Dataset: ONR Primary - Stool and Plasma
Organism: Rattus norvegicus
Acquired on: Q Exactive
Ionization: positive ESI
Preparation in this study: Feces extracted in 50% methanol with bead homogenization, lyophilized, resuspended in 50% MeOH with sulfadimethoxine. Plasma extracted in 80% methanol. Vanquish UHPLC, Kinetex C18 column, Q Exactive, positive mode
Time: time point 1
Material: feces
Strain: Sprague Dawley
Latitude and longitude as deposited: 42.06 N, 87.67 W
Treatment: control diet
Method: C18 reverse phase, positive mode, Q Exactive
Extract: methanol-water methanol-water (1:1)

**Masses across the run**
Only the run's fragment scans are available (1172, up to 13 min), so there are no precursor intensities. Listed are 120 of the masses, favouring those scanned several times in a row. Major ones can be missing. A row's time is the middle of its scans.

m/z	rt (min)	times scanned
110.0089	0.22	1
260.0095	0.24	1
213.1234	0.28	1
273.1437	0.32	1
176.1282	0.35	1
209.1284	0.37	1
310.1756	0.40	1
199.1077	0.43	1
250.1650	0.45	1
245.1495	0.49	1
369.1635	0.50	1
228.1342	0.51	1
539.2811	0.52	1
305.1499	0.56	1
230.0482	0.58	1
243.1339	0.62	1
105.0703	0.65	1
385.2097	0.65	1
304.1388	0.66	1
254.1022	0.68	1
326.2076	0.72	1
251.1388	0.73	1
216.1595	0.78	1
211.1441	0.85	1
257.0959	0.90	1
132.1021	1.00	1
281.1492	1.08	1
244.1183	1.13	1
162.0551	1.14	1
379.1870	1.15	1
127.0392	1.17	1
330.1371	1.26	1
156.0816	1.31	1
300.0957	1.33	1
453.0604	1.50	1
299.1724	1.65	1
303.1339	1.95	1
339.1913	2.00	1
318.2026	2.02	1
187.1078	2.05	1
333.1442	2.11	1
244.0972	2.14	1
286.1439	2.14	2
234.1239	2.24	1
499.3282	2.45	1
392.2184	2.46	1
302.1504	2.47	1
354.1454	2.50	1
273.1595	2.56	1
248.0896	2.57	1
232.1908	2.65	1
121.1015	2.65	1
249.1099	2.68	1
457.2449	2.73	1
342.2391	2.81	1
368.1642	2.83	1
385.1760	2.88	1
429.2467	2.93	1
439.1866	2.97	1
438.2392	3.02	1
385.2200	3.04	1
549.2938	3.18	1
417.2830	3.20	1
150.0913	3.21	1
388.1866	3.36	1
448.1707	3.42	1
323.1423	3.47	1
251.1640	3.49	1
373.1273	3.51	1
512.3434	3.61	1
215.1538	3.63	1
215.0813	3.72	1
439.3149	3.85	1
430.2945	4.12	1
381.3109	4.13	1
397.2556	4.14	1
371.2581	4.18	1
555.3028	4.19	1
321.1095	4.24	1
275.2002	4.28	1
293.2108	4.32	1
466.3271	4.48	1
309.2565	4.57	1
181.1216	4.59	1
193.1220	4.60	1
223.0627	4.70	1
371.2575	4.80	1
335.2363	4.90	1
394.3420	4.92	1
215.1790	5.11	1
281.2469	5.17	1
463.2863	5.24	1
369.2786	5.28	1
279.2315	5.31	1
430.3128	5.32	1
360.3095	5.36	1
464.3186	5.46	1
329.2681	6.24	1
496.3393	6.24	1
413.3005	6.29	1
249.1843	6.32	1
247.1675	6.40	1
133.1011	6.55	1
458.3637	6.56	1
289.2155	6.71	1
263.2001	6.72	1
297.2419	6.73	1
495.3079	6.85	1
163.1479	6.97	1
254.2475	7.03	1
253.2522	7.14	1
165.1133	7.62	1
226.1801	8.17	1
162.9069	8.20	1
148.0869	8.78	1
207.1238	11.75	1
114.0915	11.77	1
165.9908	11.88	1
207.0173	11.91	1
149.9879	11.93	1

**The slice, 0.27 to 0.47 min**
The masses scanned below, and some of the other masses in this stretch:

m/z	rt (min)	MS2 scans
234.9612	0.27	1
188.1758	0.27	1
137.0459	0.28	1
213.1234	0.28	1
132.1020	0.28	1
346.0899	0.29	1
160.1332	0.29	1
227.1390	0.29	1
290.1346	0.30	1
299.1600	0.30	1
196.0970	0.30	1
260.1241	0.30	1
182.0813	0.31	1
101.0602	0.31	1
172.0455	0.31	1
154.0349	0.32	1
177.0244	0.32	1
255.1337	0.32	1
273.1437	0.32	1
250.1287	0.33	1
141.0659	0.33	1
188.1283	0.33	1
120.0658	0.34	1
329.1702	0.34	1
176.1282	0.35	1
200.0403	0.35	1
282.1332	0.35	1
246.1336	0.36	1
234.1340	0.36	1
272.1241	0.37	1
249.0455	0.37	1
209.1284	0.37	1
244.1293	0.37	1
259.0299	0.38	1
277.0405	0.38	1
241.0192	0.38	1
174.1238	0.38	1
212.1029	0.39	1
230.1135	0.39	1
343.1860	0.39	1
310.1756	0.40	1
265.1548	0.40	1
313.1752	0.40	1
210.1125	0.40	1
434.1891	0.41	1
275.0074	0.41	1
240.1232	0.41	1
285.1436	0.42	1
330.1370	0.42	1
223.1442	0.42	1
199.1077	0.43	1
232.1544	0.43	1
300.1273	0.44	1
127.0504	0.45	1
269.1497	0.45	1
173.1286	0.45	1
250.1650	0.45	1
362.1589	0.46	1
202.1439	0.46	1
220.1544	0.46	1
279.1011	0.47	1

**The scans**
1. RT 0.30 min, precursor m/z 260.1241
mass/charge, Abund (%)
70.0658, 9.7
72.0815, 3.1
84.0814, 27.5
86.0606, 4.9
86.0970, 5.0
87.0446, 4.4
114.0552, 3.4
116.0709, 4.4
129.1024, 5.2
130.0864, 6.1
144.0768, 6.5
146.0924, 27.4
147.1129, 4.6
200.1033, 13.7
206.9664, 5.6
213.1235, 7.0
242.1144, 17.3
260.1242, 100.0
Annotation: Composition C10H18N3O5+; not identified further.
Fragment ions: 70.0658: C4H8N+ (C6H10N2O5 lost); 72.0815: C4H10N+ (C6H8N2O5 lost); 84.0814: C5H10N+ (C5H8N2O5 lost); 86.0606: C4H8NO+ (C6H10N2O4 lost); 86.0970: C5H12N+ (C5H6N2O5 lost); 87.0446: C4H7O2+ (C6H11N3O3 lost); 114.0552: C5H8NO2+ (C5H10N2O3 lost); 116.0709: C5H10NO2+ (C5H8N2O3 lost); 129.1024: C6H13N2O+ (C4H5NO4 lost); 130.0864: C6H12NO2+ (C4H6N2O3 lost); 144.0768: C5H10N3O2+ (C5H8O3 lost); 146.0924: C5H12N3O2+ (C5H6O3 lost); 147.1129: C6H15N2O2+ (C4H3NO3 lost); 200.1033: C8H14N3O3+ (C2H4O2 lost); 242.1144: C10H16N3O4+ (H2O lost); 260.1242: C10H18N3O5+ (precursor)

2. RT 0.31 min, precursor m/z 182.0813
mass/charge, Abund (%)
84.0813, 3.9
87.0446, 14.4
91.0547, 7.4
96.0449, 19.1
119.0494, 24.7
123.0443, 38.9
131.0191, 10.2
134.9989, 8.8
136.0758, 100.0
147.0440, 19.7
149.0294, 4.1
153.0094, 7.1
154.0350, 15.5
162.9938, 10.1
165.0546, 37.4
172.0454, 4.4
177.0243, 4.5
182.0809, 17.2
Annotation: Formula C9H11NO3, ion [M+H]+. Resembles Tyrosine (c1cc(CC(N)C(=O)O)ccc1O) but not peak for peak; possibly an isomer.
Fragment ions: 91.0547: C7H7+ (C2H5NO3 lost); 119.0494: C8H7O+ (CH5NO2 lost); 123.0443: C7H7O2+ (C2H5NO lost); 136.0758: C8H10NO+ (CH2O2 lost); 147.0440: C9H7O2+ (H2O + NH3 lost); 165.0546: C9H9O3+ (NH3 lost); 182.0809: C9H12NO3+ (precursor)

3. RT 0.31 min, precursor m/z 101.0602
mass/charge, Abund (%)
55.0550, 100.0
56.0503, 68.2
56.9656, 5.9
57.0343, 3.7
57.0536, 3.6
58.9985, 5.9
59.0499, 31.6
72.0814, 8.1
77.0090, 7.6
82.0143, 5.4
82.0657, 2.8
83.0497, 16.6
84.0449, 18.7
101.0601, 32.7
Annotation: Likely formula C5H8O2 ([M+H]+, ion C5H9O2+).
Fragment ions: 55.0550: C4H7+ (CH2O2 lost); 59.0499: C3H7O+ (C2H2O lost); 83.0497: C5H7O+ (H2O lost); 101.0601: C5H9O2+ (precursor)
Chance of each structure for C5H8O2 [M+H]+: 5-valerolactone, O=C1CCCCO1, p=0.49; 4-pentenoic acid, C=CCCC(=O)O, p=0.05; Gamma-Valerolactone, CC1CCC(=O)O1, p=0.05; Glutaraldehyde, O=CCCCC=O, p=0.03; something else, p=0.38

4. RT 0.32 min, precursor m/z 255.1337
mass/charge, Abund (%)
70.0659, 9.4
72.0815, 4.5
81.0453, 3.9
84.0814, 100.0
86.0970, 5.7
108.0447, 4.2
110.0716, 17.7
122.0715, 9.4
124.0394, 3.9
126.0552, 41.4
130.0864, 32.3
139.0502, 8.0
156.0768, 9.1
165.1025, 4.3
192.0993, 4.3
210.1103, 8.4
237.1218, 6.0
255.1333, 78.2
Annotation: Likely formula C12H18N2O4 ([M+H]+, ion C12H19N2O4+).
Fragment ions: 70.0659: C4H8N+ (C8H11NO4 lost); 72.0815: C4H10N+ (C8H9NO4 lost); 84.0814: C5H10N+ (C7H9NO4 lost); 86.0970: C5H12N+ (C7H7NO4 lost); 108.0447: C6H6NO+ (C6H13NO3 lost); 126.0552: C6H8NO2+ (C6H11NO2 lost); 130.0864: C6H12NO2+ (C6H7NO2 lost); 139.0502: C6H7N2O2+ (C6H12O2 lost); 165.1025: C9H13N2O+ (C3H6O3 lost); 255.1333: C12H19N2O4+ (precursor)
Chance of each structure for C12H18N2O4 [M+H]+: Pyridosine, Cc1cc(=O)c(O)cn1CCCCC(N)C(=O)O, p=0.08; Furosine, NC(CCCCNCC(=O)c1ccco1)C(=O)O, p=0.06; something else, p=0.86

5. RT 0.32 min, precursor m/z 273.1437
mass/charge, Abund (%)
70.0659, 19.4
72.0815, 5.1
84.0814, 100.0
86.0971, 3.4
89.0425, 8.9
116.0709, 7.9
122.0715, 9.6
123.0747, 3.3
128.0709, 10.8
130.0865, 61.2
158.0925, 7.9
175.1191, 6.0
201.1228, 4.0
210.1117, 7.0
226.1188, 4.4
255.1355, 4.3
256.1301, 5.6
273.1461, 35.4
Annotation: Composition C12H21N2O5+; not identified further.
Fragment ions: 70.0659: C4H8N+; 72.0815: C4H10N+; 84.0814: C5H10N+ (C7H11NO5 lost); 116.0709: C5H10NO2+ (C7H11NO3 lost); 128.0709: C6H10NO2+ (C6H11NO3 lost); 130.0865: C6H12NO2+ (C6H9NO3 lost); 201.1228: C9H17N2O3+ (C3H4O2 lost); 255.1355: C12H19N2O4+ (H2O lost); 273.1461: C12H21N2O5+ (precursor)

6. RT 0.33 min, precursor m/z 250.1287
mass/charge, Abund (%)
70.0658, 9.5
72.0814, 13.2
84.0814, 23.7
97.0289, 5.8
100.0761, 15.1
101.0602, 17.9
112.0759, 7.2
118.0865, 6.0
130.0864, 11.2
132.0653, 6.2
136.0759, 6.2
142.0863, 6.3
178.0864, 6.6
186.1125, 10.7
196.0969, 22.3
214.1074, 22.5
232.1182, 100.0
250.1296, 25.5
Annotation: Likely formula C10H19NO6 ([M+H]+, ion C10H20NO6+).
Fragment ions: 70.0658: C4H8N+ (C6H12O6 lost); 72.0814: C4H10N+ (C6H10O6 lost); 84.0814: C5H10N+ (C5H10O6 lost); 97.0289: C5H5O2+; 100.0761: C5H10NO+ (C5H10O5 lost); 101.0602: C5H9O2+ (C5H11NO4 lost); 112.0759: C6H10NO+ (C4H10O5 lost); 118.0865: C5H12NO2+ (C5H8O4 lost); 130.0864: C6H12NO2+ (C4H8O4 lost); 132.0653: C5H10NO3+ (C5H10O3 lost); 136.0759: C8H10NO+; 142.0863: C7H12NO2+ (C3H8O4 lost); 178.0864: C10H12NO2+; 186.1125: C9H16NO3+ (CH2O2 + H2O lost); 196.0969: C10H14NO3+ (3 H2O lost); 214.1074: C10H16NO4+ (2 H2O lost); 232.1182: C10H18NO5+ (H2O lost); 250.1296: C10H20NO6+ (precursor)
Chance of each structure for C10H19NO6 [M+H]+: CC(C)C(NCC1(O)OCC(O)C1O)C(=O)O (in silico), p=0.12; CC(C)C(NCC(=O)C(O)C(O)CO)C(=O)O, p=0.08; something else, p=0.80

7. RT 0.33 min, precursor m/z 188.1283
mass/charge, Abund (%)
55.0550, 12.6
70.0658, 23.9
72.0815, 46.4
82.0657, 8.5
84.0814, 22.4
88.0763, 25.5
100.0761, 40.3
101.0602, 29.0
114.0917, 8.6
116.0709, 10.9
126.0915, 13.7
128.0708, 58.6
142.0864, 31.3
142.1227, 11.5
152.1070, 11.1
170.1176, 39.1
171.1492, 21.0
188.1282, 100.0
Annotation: Composition C9H18NO3+; not identified further.
Fragment ions: 55.0550: C4H7+ (C5H11NO3 lost); 70.0658: C4H8N+ (C5H10O3 lost); 72.0815: C4H10N+ (C5H8O3 lost); 82.0657: C5H8N+ (C4H10O3 lost); 84.0814: C5H10N+ (C4H8O3 lost); 88.0763: C4H10NO+ (C5H8O2 lost); 100.0761: C5H10NO+ (C4H8O2 lost); 101.0602: C5H9O2+ (C4H9NO lost); 114.0917: C6H12NO+ (C3H6O2 lost); 116.0709: C5H10NO2+ (C4H8O lost); 126.0915: C7H12NO+ (C2H6O2 lost); 128.0708: C6H10NO2+ (C3H8O lost); 142.0864: C7H12NO2+ (C2H6O lost); 142.1227: C8H16NO+ (CH2O2 lost); 152.1070: C9H14NO+ (2 H2O lost); 170.1176: C9H16NO2+ (H2O lost); 188.1282: C9H18NO3+ (precursor)

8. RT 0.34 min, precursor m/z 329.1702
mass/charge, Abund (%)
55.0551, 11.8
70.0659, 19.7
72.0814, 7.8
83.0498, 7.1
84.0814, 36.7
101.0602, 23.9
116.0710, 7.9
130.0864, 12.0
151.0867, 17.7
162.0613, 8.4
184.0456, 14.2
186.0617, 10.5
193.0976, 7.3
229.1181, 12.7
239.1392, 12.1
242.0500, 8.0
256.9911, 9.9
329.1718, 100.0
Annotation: C15H25N2O6+ fits the precursor's mass; [M+H]+ of C15H24N2O6. Structure not assigned.
Fragment ions: 55.0551: C4H7+; 70.0659: C4H8N+; 72.0814: C4H10N+; 83.0498: C5H7O+; 84.0814: C5H10N+; 101.0602: C5H9O2+; 116.0710: C5H10NO2+; 130.0864: C6H12NO2+ (C9H13NO4 lost); 151.0867: C8H11N2O+ (C7H14O5 lost); 193.0976: C10H13N2O2+ (C5H12O4 lost); 229.1181: C10H17N2O4+ (C5H8O2 lost); 239.1392: C12H19N2O3+ (C3H6O3 lost); 329.1718: C15H25N2O6+ (precursor)

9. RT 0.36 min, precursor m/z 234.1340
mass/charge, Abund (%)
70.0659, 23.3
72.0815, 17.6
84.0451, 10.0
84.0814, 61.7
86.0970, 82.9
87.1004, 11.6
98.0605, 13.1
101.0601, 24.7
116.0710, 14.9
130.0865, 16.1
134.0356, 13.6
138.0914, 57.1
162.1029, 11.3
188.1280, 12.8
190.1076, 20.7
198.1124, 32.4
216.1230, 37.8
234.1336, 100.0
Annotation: Likely formula C10H19NO5 ([M+H]+, ion C10H20NO5+).
Fragment ions: 70.0659: C4H8N+ (C6H12O5 lost); 72.0815: C4H10N+ (C6H10O5 lost); 84.0451: C4H6NO+ (C6H14O4 lost); 84.0814: C5H10N+ (C5H10O5 lost); 86.0970: C5H12N+ (C5H8O5 lost); 98.0605: C5H8NO+ (C5H12O4 lost); 101.0601: C5H9O2+ (C5H11NO3 lost); 116.0710: C5H10NO2+ (C5H10O3 lost); 130.0865: C6H12NO2+ (C4H8O3 lost); 134.0356: C8H6O2+•; 138.0914: C8H12NO+; 188.1280: C9H18NO3+ (CH2O2 lost); 190.1076: C8H16NO4+ (C2H4O lost); 198.1124: C10H16NO3+ (2 H2O lost); 216.1230: C10H18NO4+ (H2O lost); 234.1336: C10H20NO5+ (precursor)

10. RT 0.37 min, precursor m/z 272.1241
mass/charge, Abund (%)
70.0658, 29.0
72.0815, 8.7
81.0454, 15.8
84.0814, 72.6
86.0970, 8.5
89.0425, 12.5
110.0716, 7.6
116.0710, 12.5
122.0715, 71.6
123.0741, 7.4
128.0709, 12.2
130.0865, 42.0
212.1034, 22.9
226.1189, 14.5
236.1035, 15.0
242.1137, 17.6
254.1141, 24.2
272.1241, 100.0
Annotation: Composition C11H18N3O5+; not identified further.
Fragment ions: 70.0658: C4H8N+; 72.0815: C4H10N+; 81.0454: C4H5N2+ (C7H13NO5 lost); 84.0814: C5H10N+ (C6H8N2O5 lost); 86.0970: C5H12N+ (C6H6N2O5 lost); 110.0716: C5H8N3+ (C6H10O5 lost); 116.0710: C5H10NO2+ (C6H8N2O3 lost); 122.0715: C6H8N3+ (C5H10O5 lost); 128.0709: C6H10NO2+ (C5H8N2O3 lost); 130.0865: C6H12NO2+ (C5H6N2O3 lost); 212.1034: C9H14N3O3+ (C2H4O2 lost); 226.1189: C10H16N3O3+ (CH2O2 lost); 236.1035: C11H14N3O3+ (2 H2O lost); 242.1137: C10H16N3O4+ (CH2O lost); 254.1141: C11H16N3O4+ (H2O lost); 272.1241: C11H18N3O5+ (precursor)

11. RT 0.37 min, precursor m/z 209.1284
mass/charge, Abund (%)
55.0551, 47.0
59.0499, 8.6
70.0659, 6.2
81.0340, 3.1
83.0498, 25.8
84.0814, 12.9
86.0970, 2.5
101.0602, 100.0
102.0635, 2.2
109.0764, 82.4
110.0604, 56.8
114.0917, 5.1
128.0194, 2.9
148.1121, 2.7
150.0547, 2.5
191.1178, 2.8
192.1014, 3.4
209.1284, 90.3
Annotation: Tentative composition C11H17N2O2+.
Fragment ions: 55.0551: C4H7+ (C7H10N2O2 lost); 59.0499: C3H7O+ (C8H10N2O lost); 70.0659: C4H8N+ (C7H9NO2 lost); 83.0498: C5H7O+ (C6H10N2O lost); 84.0814: C5H10N+ (C6H7NO2 lost); 101.0602: C5H9O2+ (C6H8N2 lost); 109.0764: C6H9N2+ (C5H8O2 lost); 110.0604: C6H8NO+ (C5H9NO lost); 114.0917: C6H12NO+ (C5H5NO lost); 209.1284: C11H17N2O2+ (precursor)

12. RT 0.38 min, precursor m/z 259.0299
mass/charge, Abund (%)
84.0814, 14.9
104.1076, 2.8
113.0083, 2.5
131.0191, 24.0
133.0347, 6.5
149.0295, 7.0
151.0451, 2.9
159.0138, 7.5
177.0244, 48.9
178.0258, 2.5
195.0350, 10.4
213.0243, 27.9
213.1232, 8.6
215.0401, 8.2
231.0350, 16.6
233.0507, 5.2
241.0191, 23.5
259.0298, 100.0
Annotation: Neutral losses: H2O to 241.0191, CO to 231.0350, CO2 to 215.0401, CH2O2 to 213.0243.

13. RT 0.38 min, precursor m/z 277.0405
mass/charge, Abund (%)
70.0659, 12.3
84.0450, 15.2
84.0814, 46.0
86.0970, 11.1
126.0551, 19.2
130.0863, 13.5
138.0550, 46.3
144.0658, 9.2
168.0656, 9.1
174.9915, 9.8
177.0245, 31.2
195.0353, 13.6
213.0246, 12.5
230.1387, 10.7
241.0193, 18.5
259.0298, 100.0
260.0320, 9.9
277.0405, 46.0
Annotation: Neutral losses: H2O to 259.0298, 2 H2O to 241.0193, CH2O2 + H2O to 213.0246. By mass alone: 84.0450 C4H6NO+, 70.0659 C4H8N+. Formula candidates: C10H14ClN2O3S+, score 0.48.

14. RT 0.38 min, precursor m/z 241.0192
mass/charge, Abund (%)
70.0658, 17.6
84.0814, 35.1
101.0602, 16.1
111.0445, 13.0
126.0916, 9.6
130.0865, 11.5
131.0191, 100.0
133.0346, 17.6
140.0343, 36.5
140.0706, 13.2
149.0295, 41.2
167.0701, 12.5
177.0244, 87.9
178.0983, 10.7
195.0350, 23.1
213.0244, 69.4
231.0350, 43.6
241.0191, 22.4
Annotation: Neutral losses: CO to 213.0244.

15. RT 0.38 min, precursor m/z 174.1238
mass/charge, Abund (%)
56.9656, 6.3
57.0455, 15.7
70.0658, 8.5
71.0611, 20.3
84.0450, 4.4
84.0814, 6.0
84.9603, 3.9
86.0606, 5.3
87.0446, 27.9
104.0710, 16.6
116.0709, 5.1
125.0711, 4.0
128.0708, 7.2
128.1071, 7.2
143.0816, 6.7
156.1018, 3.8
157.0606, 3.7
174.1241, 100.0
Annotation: Likely formula C7H15N3O2 ([M+H]+, ion C7H16N3O2+).
Fragment ions: 57.0455: C2H5N2+ (C5H11NO2 lost); 70.0658: C4H8N+ (C3H8N2O2 lost); 71.0611: C3H7N2+ (C4H9NO2 lost); 84.0450: C4H6NO+ (C3H10N2O lost); 84.0814: C5H10N+ (C2H6N2O2 lost); 86.0606: C4H8NO+ (C3H8N2O lost); 87.0446: C4H7O2+ (C3H9N3 lost); 104.0710: C4H10NO2+ (C3H6N2 lost); 116.0709: C5H10NO2+ (C2H6N2 lost); 125.0711: C6H9N2O+; 128.0708: C6H10NO2+ (CH6N2 lost); 143.0816: C6H11N2O2+ (CH5N lost); 174.1241: C7H16N3O2+ (precursor)
Chance of each structure for C7H15N3O2 [M+H]+: CN=C(NC)NCCCC(=O)O (in silico), p=0.21; something else, p=0.79

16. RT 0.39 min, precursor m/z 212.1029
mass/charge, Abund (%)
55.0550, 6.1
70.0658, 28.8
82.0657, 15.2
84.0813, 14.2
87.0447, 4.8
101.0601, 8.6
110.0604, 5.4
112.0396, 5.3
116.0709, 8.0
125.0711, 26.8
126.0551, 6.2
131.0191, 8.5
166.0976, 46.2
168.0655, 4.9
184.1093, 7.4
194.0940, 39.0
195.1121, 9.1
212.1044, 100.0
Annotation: Composition C9H14N3O3+; not identified further.
Fragment ions: 55.0550: C4H7+ (C5H7N3O3 lost); 70.0658: C4H8N+ (C5H6N2O3 lost); 82.0657: C5H8N+ (C4H6N2O3 lost); 84.0813: C5H10N+ (C4H4N2O3 lost); 87.0447: C4H7O2+ (C5H7N3O lost); 101.0601: C5H9O2+ (C4H5N3O lost); 110.0604: C6H8NO+ (C3H6N2O2 lost); 112.0396: C5H6NO2+ (C4H8N2O lost); 116.0709: C5H10NO2+ (C4H4N2O lost); 125.0711: C6H9N2O+ (C3H5NO2 lost); 126.0551: C6H8NO2+ (C3H6N2O lost); 166.0976: C8H12N3O+ (CH2O2 lost); 168.0655: C8H10NO3+ (CH4N2 lost); 184.1093: C8H14N3O2+ (CO lost); 212.1044: C9H14N3O3+ (precursor)

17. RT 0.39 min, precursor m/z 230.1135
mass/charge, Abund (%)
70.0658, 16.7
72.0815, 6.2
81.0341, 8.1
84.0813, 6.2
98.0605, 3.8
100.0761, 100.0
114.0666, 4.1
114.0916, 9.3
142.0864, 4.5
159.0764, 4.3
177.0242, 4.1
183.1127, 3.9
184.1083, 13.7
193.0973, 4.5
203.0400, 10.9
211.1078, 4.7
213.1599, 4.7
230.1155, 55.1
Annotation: Neutral losses: CH2O2 to 184.1083. Formula candidates: C9H16N3O4+, score 0.87. Top candidate: [M+H]+ of C9H15N3O4. If C9H16N3O4+: assigned product ions: 184.1083 C8H14N3O2+, 159.0764 C6H11N2O3+, 142.0864 C7H12NO2+, 114.0916 C6H12NO+, 114.0666 C4H8N3O+, 100.0761 C5H10NO+, 84.0813 C5H10N+, 81.0341 C5H5O+, 72.0815 C4H10N+, 70.0658 C4H8N+.

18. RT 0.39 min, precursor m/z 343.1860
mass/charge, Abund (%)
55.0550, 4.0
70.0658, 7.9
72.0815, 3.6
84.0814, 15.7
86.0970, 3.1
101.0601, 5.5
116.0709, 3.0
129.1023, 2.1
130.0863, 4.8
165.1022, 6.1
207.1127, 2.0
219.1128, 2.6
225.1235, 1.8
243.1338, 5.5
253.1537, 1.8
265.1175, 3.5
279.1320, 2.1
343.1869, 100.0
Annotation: By mass alone: 129.1023 C6H13N2O+, 116.0709 C5H10NO2+, 101.0601 C5H9O2+, 86.0970 C5H12N+, 84.0814 C5H10N+, 72.0815 C4H10N+, 70.0658 C4H8N+, 55.0550 C4H7+. Formula candidates: C16H27N2O6+, score 0.45.

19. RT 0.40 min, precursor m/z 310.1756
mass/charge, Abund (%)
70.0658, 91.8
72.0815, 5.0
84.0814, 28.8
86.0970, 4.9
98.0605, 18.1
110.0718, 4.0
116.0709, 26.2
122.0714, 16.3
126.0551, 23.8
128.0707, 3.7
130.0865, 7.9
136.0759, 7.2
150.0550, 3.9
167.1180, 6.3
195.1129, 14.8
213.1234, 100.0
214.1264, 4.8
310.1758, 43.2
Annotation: Likely Pro-Pro-Pro, O=C(O)C1CCCN1C(=O)C1CCCN1C(=O)C1CCCN1 or a close isomer (C15H23N3O4, [M+H]+).
Fragment ions: 70.0658: C4H8N+; 72.0815: C4H10N+; 84.0814: C5H10N+; 86.0970: C5H12N+; 98.0605: C5H8NO+; 116.0709: C5H10NO2+ (C10H14N2O2 lost); 122.0714: C6H8N3+ (C9H16O4 lost); 126.0551: C6H8NO2+ (C9H16N2O2 lost); 130.0865: C6H12NO2+ (C9H12N2O2 lost); 136.0759: C8H10NO+ (C7H14N2O3 lost); 167.1180: C9H15N2O+ (C6H9NO3 lost); 195.1129: C10H15N2O2+ (C5H9NO2 lost); 213.1234: C10H17N2O3+ (C5H7NO lost); 310.1758: C15H24N3O4+ (precursor)

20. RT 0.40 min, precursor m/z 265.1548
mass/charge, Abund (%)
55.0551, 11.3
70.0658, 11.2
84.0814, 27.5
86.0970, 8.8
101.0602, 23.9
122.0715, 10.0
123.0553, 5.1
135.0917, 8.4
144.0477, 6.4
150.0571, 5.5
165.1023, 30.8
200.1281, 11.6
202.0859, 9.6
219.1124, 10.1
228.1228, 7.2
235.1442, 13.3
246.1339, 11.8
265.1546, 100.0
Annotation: Tentative composition C14H21N2O3+. Another ion of the same compound would help confirm this.
Fragment ions: 55.0551: C4H7+; 70.0658: C4H8N+ (C10H13NO3 lost); 84.0814: C5H10N+ (C9H11NO3 lost); 86.0970: C5H12N+ (C9H9NO3 lost); 101.0602: C5H9O2+ (C9H12N2O lost); 123.0553: C6H7N2O+ (C8H14O2 lost); 135.0917: C8H11N2+ (C6H10O3 lost); 165.1023: C9H13N2O+ (C5H8O2 lost); 200.1281: C10H18NO3+ (C4H3N lost); 202.0859: C12H12NO2+; 219.1124: C12H15N2O2+ (C2H6O lost); 235.1442: C13H19N2O2+ (CH2O lost); 265.1546: C14H21N2O3+ (precursor)

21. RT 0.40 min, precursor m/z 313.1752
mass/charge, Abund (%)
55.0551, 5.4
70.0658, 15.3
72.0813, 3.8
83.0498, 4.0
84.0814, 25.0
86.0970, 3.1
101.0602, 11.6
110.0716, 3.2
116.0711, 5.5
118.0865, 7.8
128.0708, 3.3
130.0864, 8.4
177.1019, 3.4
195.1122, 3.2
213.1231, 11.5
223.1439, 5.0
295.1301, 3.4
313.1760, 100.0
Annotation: Tentative composition C15H25N2O5+.
Fragment ions: 55.0551: C4H7+; 70.0658: C4H8N+; 72.0813: C4H10N+; 83.0498: C5H7O+; 84.0814: C5H10N+; 86.0970: C5H12N+; 101.0602: C5H9O2+; 116.0711: C5H10NO2+ (C10H15NO3 lost); 118.0865: C5H12NO2+ (C10H13NO3 lost); 128.0708: C6H10NO2+ (C9H15NO3 lost); 130.0864: C6H12NO2+ (C9H13NO3 lost); 177.1019: C10H13N2O+ (C5H12O4 lost); 213.1231: C10H17N2O3+ (C5H8O2 lost); 223.1439: C12H19N2O2+ (C3H6O3 lost); 313.1760: C15H25N2O5+ (precursor)

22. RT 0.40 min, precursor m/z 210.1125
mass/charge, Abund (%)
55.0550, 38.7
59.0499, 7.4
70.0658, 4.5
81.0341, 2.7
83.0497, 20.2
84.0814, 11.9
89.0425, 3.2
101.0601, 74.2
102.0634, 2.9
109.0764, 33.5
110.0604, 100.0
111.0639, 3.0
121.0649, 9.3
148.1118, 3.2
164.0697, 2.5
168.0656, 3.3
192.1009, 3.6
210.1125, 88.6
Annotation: Composition C11H16NO3+; not identified further.
Fragment ions: 55.0550: C4H7+ (C7H9NO3 lost); 59.0499: C3H7O+ (C8H9NO2 lost); 70.0658: C4H8N+ (C7H8O3 lost); 83.0497: C5H7O+ (C6H9NO2 lost); 84.0814: C5H10N+ (C6H6O3 lost); 101.0601: C5H9O2+ (C6H7NO lost); 110.0604: C6H8NO+ (C5H8O2 lost); 121.0649: C8H9O+ (C3H7NO2 lost); 210.1125: C11H16NO3+ (precursor)

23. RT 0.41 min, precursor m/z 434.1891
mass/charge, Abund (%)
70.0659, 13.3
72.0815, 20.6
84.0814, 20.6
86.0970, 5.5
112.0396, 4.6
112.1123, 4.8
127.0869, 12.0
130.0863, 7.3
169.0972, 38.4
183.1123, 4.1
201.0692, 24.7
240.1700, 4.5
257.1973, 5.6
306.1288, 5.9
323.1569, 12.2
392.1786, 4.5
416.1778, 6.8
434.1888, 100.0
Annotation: Likely formula C17H31N5O4S2 ([M+H]+, ion C17H32N5O4S2+). Likely class: Carboxylic acids and derivatives.
Fragment ions: 70.0659: C4H8N+; 72.0815: C4H10N+; 84.0814: C5H10N+; 86.0970: C5H12N+; 112.0396: C5H6NO2+; 112.1123: C7H14N+; 127.0869: C6H11N2O+; 130.0863: C6H12NO2+; 169.0972: C8H13N2O2+; 183.1123: C9H15N2O2+; 201.0692: C8H13N2O2S+; 240.1700: C12H22N3O2+ (C5H10N2O2S2 lost); 257.1973: C12H25N4O2+ (C5H7NO2S2 lost); 306.1288: C15H20N3O2S+; 323.1569: C12H27N4O2S2+ (C5H5NO2 lost); 392.1786: C15H30N5O3S2+ (C2H2O lost); 416.1778: C17H30N5O3S2+ (H2O lost); 434.1888: C17H32N5O4S2+ (precursor)

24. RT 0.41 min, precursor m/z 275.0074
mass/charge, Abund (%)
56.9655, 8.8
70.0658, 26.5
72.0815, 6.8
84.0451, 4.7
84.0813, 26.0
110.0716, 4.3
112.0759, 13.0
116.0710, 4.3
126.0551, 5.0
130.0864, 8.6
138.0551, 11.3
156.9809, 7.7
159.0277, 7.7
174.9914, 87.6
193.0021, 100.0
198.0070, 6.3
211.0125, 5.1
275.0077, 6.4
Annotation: Reads as metal adduct ion. This scan alone may not settle the call.

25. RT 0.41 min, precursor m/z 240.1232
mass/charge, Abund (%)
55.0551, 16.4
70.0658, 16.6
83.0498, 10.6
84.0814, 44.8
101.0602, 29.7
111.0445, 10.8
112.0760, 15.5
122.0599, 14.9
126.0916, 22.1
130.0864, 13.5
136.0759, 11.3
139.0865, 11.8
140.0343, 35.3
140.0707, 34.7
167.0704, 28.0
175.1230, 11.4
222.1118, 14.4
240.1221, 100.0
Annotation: Composition C12H18NO4+; not identified further.
Fragment ions: 55.0551: C4H7+ (C8H11NO4 lost); 70.0658: C4H8N+ (C8H10O4 lost); 83.0498: C5H7O+ (C7H11NO3 lost); 84.0814: C5H10N+ (C7H8O4 lost); 101.0602: C5H9O2+ (C7H9NO2 lost); 111.0445: C6H7O2+ (C6H11NO2 lost); 112.0760: C6H10NO+ (C6H8O3 lost); 122.0599: C7H8NO+ (C5H10O3 lost); 126.0916: C7H12NO+ (C5H6O3 lost); 130.0864: C6H12NO2+ (C6H6O2 lost); 136.0759: C8H10NO+ (C4H8O3 lost); 140.0343: C6H6NO3+ (C6H12O lost); 140.0707: C7H10NO2+ (C5H8O2 lost); 167.0704: C9H11O3+ (C3H7NO lost); 222.1118: C12H16NO3+ (H2O lost); 240.1221: C12H18NO4+ (precursor)
Chance of each structure for C12H17NO4 [M+H]+: O=C(O)C1(NCc2ccc(CO)o2)CCCC1, p=0.14; something else, p=0.86

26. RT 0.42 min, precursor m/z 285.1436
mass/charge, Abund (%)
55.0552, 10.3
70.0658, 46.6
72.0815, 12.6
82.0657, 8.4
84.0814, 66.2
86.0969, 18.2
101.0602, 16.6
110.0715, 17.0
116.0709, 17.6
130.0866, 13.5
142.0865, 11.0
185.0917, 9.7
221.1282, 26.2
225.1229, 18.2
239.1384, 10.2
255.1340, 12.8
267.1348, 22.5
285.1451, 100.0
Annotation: Likely formula C13H20N2O5 ([M+H]+, ion C13H21N2O5+).
Fragment ions: 55.0552: C4H7+; 70.0658: C4H8N+; 72.0815: C4H10N+; 82.0657: C5H8N+; 84.0814: C5H10N+; 86.0969: C5H12N+ (C8H9NO5 lost); 101.0602: C5H9O2+ (C8H12N2O3 lost); 116.0709: C5H10NO2+ (C8H11NO3 lost); 130.0866: C6H12NO2+ (C7H9NO3 lost); 142.0865: C7H12NO2+ (C6H9NO3 lost); 185.0917: C8H13N2O3+ (C5H8O2 lost); 221.1282: C12H17N2O2+ (CH2O2 + H2O lost); 225.1229: C11H17N2O3+ (C2H4O2 lost); 239.1384: C12H19N2O3+ (CH2O2 lost); 255.1340: C12H19N2O4+ (CH2O lost); 267.1348: C13H19N2O4+ (H2O lost); 285.1451: C13H21N2O5+ (precursor)

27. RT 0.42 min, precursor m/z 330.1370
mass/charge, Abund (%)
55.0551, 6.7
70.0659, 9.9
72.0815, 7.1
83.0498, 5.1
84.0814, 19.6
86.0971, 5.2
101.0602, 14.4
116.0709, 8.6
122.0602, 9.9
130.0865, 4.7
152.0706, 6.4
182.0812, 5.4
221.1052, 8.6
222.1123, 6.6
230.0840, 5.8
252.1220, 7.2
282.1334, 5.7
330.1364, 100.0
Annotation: Neutral losses: CH4S to 282.1334. Formula candidates: C15H24NO5S+, score 0.75. Top candidate: [M+H]+ of C15H23NO5S. If C15H24NO5S+: assigned ions: 282.1334 C14H20NO5+, 230.0840 C10H16NO3S+, 222.1123 C12H16NO3+, 182.0812 C9H12NO3+, 152.0706 C8H10NO2+, 130.0865 C6H12NO2+, 122.0602 C7H8NO+, 116.0709 C5H10NO2+, 101.0602 C5H9O2+, 86.0971 C5H12N+, 84.0814 C5H10N+, 83.0498 C5H7O+, 72.0815 C4H10N+, 70.0659 C4H8N+, 55.0551 C4H7+.

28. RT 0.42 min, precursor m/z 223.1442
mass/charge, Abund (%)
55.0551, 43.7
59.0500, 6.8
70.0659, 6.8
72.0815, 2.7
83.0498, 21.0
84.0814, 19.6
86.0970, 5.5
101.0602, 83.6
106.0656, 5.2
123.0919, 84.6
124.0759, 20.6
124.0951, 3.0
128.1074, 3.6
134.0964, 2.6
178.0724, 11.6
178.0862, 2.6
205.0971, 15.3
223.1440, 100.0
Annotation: Tentative composition C12H19N2O2+. This scan alone may not settle the call.
Fragment ions: 55.0551: C4H7+ (C8H12N2O2 lost); 59.0500: C3H7O+ (C9H12N2O lost); 70.0659: C4H8N+ (C8H11NO2 lost); 83.0498: C5H7O+ (C7H12N2O lost); 84.0814: C5H10N+ (C7H9NO2 lost); 86.0970: C5H12N+ (C7H7NO2 lost); 101.0602: C5H9O2+ (C7H10N2 lost); 106.0656: C7H8N+ (C5H11NO2 lost); 123.0919: C7H11N2+ (C5H8O2 lost); 124.0759: C7H10NO+ (C5H9NO lost); 128.1074: C7H14NO+ (C5H5NO lost); 223.1440: C12H19N2O2+ (precursor)

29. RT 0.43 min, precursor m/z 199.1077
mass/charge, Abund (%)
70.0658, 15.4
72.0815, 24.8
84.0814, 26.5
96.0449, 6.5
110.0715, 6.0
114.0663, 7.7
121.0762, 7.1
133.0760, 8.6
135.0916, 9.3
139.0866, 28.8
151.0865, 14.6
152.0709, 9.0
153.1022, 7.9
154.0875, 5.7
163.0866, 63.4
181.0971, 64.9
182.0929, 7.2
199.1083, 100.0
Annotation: Likely formula C9H14N2O3 ([M+H]+, ion C9H15N2O3+).
Fragment ions: 70.0658: C4H8N+ (C5H7NO3 lost); 72.0815: C4H10N+ (C5H5NO3 lost); 84.0814: C5H10N+ (C4H5NO3 lost); 96.0449: C5H6NO+ (C4H9NO2 lost); 121.0762: C7H9N2+ (C2H6O3 lost); 133.0760: C8H9N2+; 135.0916: C8H11N2+ (CH2O2 + H2O lost); 139.0866: C7H11N2O+ (C2H4O2 lost); 151.0865: C8H11N2O+ (CH4O2 lost); 152.0709: C8H10NO2+ (CH5NO lost); 153.1022: C8H13N2O+ (CH2O2 lost); 154.0875: C8H12NO2+ (CH3NO lost); 163.0866: C9H11N2O+ (2 H2O lost); 181.0971: C9H13N2O2+ (H2O lost); 199.1083: C9H15N2O3+ (precursor)
Chance of each structure for C9H14N2O3 [M+H]+: 2-Methyl-3-(2',3',4'-trihydroxybutyl)pyrazine, Cc1nccnc1CC(O)C(O)CO, p=0.23; something else, p=0.77

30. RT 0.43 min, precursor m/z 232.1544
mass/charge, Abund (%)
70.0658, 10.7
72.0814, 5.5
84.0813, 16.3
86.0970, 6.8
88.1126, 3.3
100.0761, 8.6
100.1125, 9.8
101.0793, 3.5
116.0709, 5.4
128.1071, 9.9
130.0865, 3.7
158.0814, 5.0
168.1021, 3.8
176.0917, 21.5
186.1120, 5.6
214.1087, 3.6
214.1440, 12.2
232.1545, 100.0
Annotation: Tentative composition C11H22NO4+.
Fragment ions: 70.0658: C4H8N+ (C7H14O4 lost); 72.0814: C4H10N+ (C7H12O4 lost); 84.0813: C5H10N+ (C6H12O4 lost); 86.0970: C5H12N+ (C6H10O4 lost); 88.1126: C5H14N+ (C6H8O4 lost); 100.0761: C5H10NO+ (C6H12O3 lost); 100.1125: C6H14N+ (C5H8O4 lost); 116.0709: C5H10NO2+ (C6H12O2 lost); 128.1071: C7H14NO+ (C4H8O3 lost); 130.0865: C6H12NO2+ (C5H10O2 lost); 158.0814: C7H12NO3+ (C4H10O lost); 168.1021: C9H14NO2+; 176.0917: C7H14NO4+ (C4H8 lost); 186.1120: C9H16NO3+ (C2H6O lost); 214.1440: C11H20NO3+ (H2O lost); 232.1545: C11H22NO4+ (precursor)

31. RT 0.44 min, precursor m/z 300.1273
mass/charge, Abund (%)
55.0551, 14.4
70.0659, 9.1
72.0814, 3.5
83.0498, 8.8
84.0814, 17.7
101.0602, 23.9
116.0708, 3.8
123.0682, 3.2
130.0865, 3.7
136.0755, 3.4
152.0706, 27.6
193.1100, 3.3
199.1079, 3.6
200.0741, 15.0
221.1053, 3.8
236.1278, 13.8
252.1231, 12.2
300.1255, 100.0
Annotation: By mass alone: 130.0865 C6H12NO2+, 116.0708 C5H10NO2+, 101.0602 C5H9O2+, 84.0814 C5H10N+, 83.0498 C5H7O+, 72.0814 C4H10N+, 70.0659 C4H8N+, 55.0551 C4H7+. Formula candidates: C14H22NO4S+, score 0.25.

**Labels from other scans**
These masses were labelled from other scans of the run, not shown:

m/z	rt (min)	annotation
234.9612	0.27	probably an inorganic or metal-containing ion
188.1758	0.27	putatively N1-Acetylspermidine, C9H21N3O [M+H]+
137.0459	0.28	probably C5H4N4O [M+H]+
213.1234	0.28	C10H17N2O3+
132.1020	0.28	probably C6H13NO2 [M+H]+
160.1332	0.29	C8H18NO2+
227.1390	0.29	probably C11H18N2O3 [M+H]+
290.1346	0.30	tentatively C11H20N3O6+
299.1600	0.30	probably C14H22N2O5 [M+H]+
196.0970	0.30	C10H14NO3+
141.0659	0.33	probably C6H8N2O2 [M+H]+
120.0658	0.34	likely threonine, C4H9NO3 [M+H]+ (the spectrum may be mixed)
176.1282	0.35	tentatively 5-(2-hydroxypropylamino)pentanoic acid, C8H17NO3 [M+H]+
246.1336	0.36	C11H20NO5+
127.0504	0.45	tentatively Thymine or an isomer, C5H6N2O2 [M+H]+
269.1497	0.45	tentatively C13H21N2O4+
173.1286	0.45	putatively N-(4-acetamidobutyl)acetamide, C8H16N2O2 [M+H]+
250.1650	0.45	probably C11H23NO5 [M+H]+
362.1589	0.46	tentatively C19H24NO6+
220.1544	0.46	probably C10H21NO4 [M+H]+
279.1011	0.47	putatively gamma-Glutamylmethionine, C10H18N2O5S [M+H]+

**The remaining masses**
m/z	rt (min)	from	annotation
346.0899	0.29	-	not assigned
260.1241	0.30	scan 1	C10H18N3O5+
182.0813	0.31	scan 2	tentatively Tyrosine or an isomer, C9H11NO3 [M+H]+
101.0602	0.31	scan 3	probably C5H8O2 [M+H]+
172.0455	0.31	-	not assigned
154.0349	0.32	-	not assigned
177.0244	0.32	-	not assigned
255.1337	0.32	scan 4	probably C12H18N2O4 [M+H]+
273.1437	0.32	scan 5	C12H21N2O5+
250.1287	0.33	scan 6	probably C10H19NO6 [M+H]+
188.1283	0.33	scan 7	C9H18NO3+
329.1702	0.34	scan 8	probably C15H24N2O6 [M+H]+
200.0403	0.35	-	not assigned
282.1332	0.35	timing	probably [M+H-NH3]+ of the molecule that gives 299.1600 (C14H22N2O5)
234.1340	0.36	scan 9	probably C10H19NO5 [M+H]+
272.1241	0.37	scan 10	C11H18N3O5+
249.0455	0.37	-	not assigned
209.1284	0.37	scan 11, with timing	probably [M+H-H2O]+ of the molecule that gives 227.1390 (C11H18N2O3)
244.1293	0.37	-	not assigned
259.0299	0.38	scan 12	not assigned
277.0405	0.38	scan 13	not assigned
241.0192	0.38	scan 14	not assigned
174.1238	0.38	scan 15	probably C7H15N3O2 [M+H]+
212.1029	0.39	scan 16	C9H14N3O3+
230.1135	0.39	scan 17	not assigned
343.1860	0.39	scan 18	not assigned
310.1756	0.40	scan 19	likely Pro-Pro-Pro or an isomer, C15H23N3O4 [M+H]+
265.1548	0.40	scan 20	tentatively C14H21N2O3+
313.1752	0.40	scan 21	tentatively C15H25N2O5+
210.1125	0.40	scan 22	C11H16NO3+
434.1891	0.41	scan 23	probably C17H31N5O4S2 [M+H]+
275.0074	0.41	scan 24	probably a metal adduct ion
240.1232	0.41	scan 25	C12H18NO4+
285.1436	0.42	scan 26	probably C13H20N2O5 [M+H]+
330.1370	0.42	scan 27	not assigned
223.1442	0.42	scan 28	tentatively C12H19N2O2+
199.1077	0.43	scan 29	probably C9H14N2O3 [M+H]+
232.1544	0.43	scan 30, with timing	probably [M+H-H2O]+ of the molecule that gives 250.1650 (C11H23NO5)
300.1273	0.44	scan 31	not assigned
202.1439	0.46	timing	probably [M+H-H2O]+ of the molecule that gives 220.1544 (C10H21NO4)

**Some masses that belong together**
- At 0.29 min, 2 masses probably come from one molecule, C11H18N2O3: 227.1390 [M+H]+ and 209.1284 [M+H-H2O]+.
- At 0.30 min, 2 masses probably come from one molecule, C14H22N2O5: 299.1600 [M+H]+ and 282.1332 [M+H-NH3]+.
- At 0.45 min, 2 masses probably come from one molecule, C11H23NO5: 250.1650 [M+H]+ and 232.1544 [M+H-H2O]+.
- At 0.46 min, 2 masses probably come from one molecule, C10H21NO4: 220.1544 [M+H]+ and 202.1439 [M+H-H2O]+.